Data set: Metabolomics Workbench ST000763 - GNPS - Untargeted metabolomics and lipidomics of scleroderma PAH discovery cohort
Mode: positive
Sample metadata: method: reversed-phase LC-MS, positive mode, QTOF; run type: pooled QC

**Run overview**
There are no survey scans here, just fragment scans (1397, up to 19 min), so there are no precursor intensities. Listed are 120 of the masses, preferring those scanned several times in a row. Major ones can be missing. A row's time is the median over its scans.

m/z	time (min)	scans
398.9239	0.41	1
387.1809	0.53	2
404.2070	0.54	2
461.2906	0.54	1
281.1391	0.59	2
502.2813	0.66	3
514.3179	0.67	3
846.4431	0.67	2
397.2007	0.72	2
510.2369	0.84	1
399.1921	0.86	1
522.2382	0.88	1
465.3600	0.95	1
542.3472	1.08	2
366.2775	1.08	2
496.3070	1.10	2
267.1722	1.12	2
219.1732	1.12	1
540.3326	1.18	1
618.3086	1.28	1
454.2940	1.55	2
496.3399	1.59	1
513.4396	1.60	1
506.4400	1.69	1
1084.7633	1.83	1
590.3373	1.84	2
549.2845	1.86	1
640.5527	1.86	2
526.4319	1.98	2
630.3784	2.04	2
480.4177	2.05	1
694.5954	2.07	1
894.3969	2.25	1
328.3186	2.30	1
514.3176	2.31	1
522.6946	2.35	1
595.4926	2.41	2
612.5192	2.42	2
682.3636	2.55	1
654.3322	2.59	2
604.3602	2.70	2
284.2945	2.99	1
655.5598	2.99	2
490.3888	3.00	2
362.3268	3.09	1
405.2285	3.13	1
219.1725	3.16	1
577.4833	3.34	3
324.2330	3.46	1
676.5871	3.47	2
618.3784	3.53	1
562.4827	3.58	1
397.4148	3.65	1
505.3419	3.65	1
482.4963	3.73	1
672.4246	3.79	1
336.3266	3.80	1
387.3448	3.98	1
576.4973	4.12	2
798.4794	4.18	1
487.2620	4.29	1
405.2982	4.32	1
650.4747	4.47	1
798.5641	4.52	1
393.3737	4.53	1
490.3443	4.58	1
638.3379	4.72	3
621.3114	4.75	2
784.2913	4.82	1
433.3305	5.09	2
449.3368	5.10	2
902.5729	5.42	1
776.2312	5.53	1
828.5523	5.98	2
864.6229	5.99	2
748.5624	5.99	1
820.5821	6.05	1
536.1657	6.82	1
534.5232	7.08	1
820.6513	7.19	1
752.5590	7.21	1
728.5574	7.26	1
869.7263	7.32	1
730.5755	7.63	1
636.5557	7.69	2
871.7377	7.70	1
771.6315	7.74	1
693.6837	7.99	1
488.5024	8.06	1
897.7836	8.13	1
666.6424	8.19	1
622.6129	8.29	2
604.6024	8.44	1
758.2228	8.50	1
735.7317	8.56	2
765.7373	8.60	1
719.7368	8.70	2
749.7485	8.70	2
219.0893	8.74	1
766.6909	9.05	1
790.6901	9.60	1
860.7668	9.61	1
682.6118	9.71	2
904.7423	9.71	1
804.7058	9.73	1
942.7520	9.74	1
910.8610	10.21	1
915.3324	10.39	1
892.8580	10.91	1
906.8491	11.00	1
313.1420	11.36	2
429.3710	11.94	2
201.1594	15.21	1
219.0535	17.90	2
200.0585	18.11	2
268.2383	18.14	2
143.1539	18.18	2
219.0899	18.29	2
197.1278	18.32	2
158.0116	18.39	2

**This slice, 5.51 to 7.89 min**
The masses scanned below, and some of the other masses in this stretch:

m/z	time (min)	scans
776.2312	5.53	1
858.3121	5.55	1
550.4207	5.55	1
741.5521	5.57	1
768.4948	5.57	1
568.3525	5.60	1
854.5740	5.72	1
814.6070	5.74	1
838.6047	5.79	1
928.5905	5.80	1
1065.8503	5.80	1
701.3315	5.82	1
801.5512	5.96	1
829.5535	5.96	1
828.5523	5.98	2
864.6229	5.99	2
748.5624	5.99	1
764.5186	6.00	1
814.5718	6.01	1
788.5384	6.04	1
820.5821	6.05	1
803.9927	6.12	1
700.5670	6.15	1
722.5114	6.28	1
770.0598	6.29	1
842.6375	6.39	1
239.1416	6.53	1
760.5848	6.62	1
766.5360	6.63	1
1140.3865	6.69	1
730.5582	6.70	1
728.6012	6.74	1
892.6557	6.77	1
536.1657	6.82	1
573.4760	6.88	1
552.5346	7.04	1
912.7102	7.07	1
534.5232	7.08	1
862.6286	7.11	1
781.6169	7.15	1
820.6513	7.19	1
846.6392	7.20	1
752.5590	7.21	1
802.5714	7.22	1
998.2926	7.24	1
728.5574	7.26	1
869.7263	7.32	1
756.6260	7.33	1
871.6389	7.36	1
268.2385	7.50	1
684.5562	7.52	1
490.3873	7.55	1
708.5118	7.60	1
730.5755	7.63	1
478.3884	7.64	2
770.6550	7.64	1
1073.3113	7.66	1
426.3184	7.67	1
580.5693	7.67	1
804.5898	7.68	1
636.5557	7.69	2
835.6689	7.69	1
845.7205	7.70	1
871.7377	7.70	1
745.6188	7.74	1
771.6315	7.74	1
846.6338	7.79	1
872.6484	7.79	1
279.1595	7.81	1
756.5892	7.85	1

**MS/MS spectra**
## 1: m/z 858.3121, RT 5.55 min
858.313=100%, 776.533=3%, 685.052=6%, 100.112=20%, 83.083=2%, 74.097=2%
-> By mass alone: 100.112 C6H14N+, 74.097 C4H12N+. No formula scored well. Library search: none.

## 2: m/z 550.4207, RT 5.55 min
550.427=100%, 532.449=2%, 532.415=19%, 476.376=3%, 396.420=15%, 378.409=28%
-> C29H61NO6P+; most likely C29H60NO6P as [M+H]+. No structure assigned.
Peak assignments: 378.409 C26H52N+; 396.420 C26H54NO+; 532.415 C29H59NO5P+ (loss of H2O); 550.427 C29H61NO6P+ precursor

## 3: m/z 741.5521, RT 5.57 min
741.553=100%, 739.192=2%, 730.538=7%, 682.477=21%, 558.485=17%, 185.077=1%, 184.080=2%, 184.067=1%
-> C39H79N2NaO7P+; most likely C39H79N2O7P as [M+Na]+. No structure assigned. Class: Sphingolipids.
Peak assignments: 682.477 C36H70NNaO7P+ (loss of C3H9N); 741.553 C39H79N2NaO7P+ precursor

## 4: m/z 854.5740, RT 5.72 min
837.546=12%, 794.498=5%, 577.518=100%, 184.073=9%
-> [M+NH4]+ of PI 34:1, C43H81O13P (rule-based lipid annotation).
Peak assignments: 577.518 C37H69O4+; 837.546 C43H82O13P+ (loss of NH3)

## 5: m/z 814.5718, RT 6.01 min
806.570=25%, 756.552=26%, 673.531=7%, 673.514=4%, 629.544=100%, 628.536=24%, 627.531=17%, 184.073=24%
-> Best ion formula, uncertain: C46H82NNaO7P+. Another ion of the same compound would help confirm this.
Peak assignments: 628.536 C35H76NNaO4P+

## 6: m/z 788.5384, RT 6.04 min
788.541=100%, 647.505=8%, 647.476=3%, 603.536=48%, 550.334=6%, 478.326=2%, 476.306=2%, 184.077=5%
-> Ion formula C42H79NO10P+; adduct and structure open.
Peak assignments: 478.326 C24H49NO6P+; 603.536 C39H71O4+; 788.541 C42H79NO10P+ precursor

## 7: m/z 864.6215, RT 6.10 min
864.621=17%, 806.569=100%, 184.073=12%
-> Best ion formula, uncertain: C46H88NO13+. The selected precursor is its M+2 isotope peak.

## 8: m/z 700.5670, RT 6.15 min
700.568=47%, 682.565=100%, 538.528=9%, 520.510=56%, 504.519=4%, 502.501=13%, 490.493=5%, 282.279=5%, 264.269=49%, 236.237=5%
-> Best ion formula, uncertain: C40H78NO8+. A better scan would help confirm this.
Peak assignments: 236.237 C16H30N+; 264.269 C18H34N+; 282.279 C18H36NO+; 520.510 C34H66NO2+; 682.565 C40H76NO7+ (loss of H2O); 700.568 C40H78NO8+ precursor

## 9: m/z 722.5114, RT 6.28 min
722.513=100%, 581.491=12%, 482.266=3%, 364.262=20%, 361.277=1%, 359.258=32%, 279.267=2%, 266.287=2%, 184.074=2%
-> Ion formula C41H73NO7P+; adduct and structure open. Class: Glycerophospholipids.
Peak assignments: 184.074 C5H15NO4P+; 279.267 C19H35O+; 359.258 C23H35O3+; 482.266 C25H41NO6P+; 581.491 C39H65O3+; 722.513 C41H73NO7P+ precursor

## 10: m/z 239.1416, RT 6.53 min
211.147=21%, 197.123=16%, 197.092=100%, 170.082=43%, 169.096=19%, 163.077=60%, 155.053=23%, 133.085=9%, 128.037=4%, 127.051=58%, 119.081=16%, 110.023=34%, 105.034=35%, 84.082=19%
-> Mass differences fit CO to 211.147. By mass alone: 170.082 C8H12NO3+, 119.081 C4H11N2O2+, 84.082 C5H10N+. Often a marker: 84.082 (lysine or pipecolate immonium); isomers are possible. No formula scored well. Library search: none.

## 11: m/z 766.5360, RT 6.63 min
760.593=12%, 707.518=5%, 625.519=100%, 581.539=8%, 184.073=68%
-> Ion formula C43H77NO8P+; adduct and structure open.
Peak assignments: 184.073 C5H15NO4P+; 625.519 C41H69O4+

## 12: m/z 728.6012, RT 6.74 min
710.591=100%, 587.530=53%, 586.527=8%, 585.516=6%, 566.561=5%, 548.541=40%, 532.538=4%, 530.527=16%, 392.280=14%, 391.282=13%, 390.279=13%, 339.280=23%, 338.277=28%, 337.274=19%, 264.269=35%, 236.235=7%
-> [M+H]+ of HexCer 18:1;O2/18:0, C42H81NO8 (rule-based lipid annotation).
Peak assignments: 264.269 C18H34N+; 337.274 C21H37O3+; 390.279 C27H36NO+; 391.282 C24H39O4+; 392.280 C23H38NO4+; 530.527 C36H68NO+; 548.541 C36H70NO2+; 710.591 C42H80NO7+ (loss of H2O)

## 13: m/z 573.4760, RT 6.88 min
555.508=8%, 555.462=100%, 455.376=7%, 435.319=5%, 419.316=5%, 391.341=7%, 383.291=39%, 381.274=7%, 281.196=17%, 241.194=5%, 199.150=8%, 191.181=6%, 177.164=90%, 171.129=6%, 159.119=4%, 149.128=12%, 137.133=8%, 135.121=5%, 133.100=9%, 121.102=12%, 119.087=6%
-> By mass alone: 149.128 C6H17N2O2+, 137.133 C10H17+, 121.102 C9H13+. No formula scored well. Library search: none.

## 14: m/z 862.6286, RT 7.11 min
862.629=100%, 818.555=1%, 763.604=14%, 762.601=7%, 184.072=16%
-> phosphatidylcholine; PC 42:6; C50H88NO8P; [M+H]+.
Peak assignments: 184.072 C5H15NO4P+; 862.629 C50H89NO8P+ precursor

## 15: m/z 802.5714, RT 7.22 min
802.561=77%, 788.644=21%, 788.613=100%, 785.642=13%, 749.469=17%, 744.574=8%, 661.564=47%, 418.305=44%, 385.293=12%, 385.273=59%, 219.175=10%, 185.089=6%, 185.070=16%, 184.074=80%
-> Ion formula C47H81NO7P+; adduct and structure open. A better scan would help confirm this.

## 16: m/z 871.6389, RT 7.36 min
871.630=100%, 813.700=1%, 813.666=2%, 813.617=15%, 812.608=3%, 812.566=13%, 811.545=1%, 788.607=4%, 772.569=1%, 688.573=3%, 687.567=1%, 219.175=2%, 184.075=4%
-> A weak lead: PC O-42:6, C50H90NO7P, [M+Na]+. The selected precursor is its M+1 isotope peak.

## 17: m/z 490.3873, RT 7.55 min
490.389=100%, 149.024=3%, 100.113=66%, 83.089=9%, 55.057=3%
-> Ion formula C30H52NO4+; adduct and structure open.
Peak assignments: 100.113 C6H14N+; 149.024 C8H5O3+; 490.389 C30H52NO4+ precursor

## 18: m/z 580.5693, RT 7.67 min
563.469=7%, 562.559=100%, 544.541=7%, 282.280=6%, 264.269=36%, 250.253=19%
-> Fragments are those of a ceramide. Mass fits Cer 37:1;O2, C37H73NO3, as [M+H]+. Sum composition; the individual chains are not resolved.
Peak assignments: 250.253 C17H32N+; 264.269 C18H34N+; 282.280 C18H36NO+; 562.559 C37H72NO2+ (loss of H2O)

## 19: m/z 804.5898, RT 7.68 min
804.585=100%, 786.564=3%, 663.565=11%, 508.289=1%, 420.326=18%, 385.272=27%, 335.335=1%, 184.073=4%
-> Ion formula C47H83NO7P+; adduct and structure open. Class: Glycerophospholipids.
Peak assignments: 184.073 C5H15NO4P+; 804.585 C47H83NO7P+ precursor

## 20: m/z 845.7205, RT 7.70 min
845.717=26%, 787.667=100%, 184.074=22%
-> Best ion formula, uncertain: C48H97N2O9+. Another ion of the same compound would help confirm this.
Peak assignments: 787.667 C46H91O9+ (loss of C2H6N2); 845.717 C48H97N2O9+ precursor

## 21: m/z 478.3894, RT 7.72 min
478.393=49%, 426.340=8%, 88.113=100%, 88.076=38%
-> Best ion formula, uncertain: C29H52NO4+. Class: Steroids and steroid derivatives. A better scan would help confirm this.
Peak assignments: 88.076 C4H10NO+; 88.113 C5H14N+; 478.393 C29H52NO4+ precursor

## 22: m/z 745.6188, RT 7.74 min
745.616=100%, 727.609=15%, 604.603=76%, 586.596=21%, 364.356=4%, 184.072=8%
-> Mass differences fit H2O to 727.609, C2H8NO4P to 604.603. No formula scored well. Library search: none.

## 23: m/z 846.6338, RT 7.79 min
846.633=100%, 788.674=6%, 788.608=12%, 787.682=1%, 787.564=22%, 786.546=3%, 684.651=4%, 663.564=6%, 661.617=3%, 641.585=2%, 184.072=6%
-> C48H90NNaO7P+; most likely C48H90NO7P as [M+Na]+. No structure assigned.
Peak assignments: 787.564 C45H81NaO7P+ (loss of C3H9N); 846.633 C48H90NNaO7P+ precursor

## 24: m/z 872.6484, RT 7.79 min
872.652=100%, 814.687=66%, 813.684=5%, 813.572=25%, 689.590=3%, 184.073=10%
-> Ion formula C50H92NNaO7P+; adduct and structure open.

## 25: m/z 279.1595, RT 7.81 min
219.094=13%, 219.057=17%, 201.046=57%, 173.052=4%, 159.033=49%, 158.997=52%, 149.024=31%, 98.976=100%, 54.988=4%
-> Likely calcium adduct ion: CaC10H27N2O4+.

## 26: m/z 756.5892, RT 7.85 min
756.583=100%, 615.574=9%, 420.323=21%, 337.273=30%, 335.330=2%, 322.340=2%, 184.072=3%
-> No formula scored well. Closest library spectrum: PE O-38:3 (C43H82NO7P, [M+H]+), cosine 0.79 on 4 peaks; too weak to name it. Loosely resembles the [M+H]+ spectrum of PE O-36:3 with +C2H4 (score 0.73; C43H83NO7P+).

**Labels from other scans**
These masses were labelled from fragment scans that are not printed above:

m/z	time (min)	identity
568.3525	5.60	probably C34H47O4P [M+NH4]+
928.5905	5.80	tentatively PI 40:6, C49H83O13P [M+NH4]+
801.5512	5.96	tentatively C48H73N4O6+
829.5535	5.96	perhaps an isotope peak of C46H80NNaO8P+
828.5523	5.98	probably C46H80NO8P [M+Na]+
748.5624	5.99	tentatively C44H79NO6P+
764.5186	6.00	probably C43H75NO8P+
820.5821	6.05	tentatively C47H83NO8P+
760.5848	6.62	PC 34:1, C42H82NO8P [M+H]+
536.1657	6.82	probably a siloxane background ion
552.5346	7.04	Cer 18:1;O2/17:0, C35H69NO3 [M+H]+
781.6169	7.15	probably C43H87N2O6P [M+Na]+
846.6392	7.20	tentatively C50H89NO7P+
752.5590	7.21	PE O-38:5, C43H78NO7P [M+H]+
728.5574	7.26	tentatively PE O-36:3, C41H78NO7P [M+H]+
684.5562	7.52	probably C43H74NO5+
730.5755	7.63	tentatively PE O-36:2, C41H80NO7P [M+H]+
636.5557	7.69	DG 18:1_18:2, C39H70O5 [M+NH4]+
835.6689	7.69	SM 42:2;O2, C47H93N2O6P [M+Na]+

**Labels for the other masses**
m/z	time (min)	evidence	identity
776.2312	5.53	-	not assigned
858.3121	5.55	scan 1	not assigned
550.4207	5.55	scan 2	probably C29H60NO6P [M+H]+
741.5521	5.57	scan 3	probably C39H79N2O7P [M+Na]+
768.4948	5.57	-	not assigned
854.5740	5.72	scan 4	PI 34:1, C43H81O13P [M+NH4]+
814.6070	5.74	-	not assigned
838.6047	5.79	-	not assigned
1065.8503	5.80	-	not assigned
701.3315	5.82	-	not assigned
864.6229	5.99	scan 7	perhaps an isotope peak of C46H88NO13+
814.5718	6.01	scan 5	tentatively C46H82NNaO7P+
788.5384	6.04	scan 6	C42H79NO10P+
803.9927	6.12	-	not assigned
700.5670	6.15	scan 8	tentatively C40H78NO8+
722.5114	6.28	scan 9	C41H73NO7P+
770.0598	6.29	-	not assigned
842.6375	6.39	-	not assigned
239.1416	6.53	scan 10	not assigned
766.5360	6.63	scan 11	C43H77NO8P+
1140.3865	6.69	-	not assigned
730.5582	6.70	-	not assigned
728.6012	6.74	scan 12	HexCer 18:1;O2/18:0, C42H81NO8 [M+H]+
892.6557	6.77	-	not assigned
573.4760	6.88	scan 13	not assigned
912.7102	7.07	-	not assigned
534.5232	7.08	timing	probably [M+H-H2O]+ of the molecule that gives 552.5346 (Cer 18:1;O2/17:0)
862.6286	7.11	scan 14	PC 42:6, C50H88NO8P [M+H]+
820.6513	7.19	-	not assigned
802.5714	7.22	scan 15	probably C47H81NO7P+
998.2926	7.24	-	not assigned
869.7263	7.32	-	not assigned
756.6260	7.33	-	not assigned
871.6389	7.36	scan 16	perhaps an isotope peak of C50H90NNaO7P+
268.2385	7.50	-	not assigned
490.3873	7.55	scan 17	C30H52NO4+
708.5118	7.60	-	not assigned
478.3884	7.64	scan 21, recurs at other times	tentatively C29H52NO4+ (perhaps background, or a peak's tail)
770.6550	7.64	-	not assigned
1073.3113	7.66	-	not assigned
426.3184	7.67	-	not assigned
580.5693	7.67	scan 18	Cer 37:1;O2, C37H73NO3 [M+H]+
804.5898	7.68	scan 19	C47H83NO7P+
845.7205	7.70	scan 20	tentatively C48H97N2O9+
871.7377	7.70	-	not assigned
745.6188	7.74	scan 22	not assigned
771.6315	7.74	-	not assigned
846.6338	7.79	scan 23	probably C48H90NO7P [M+Na]+
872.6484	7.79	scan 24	probably C50H92NNaO7P+
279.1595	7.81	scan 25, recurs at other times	probably a calcium adduct ion (perhaps background, or a peak's tail)
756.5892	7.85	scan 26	not assigned

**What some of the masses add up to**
- At 7.04 min, 2 masses probably come from one molecule, Cer 18:1;O2/17:0 (C35H69NO3): 552.5346 [M+H]+ and 534.5232 [M+H-H2O]+.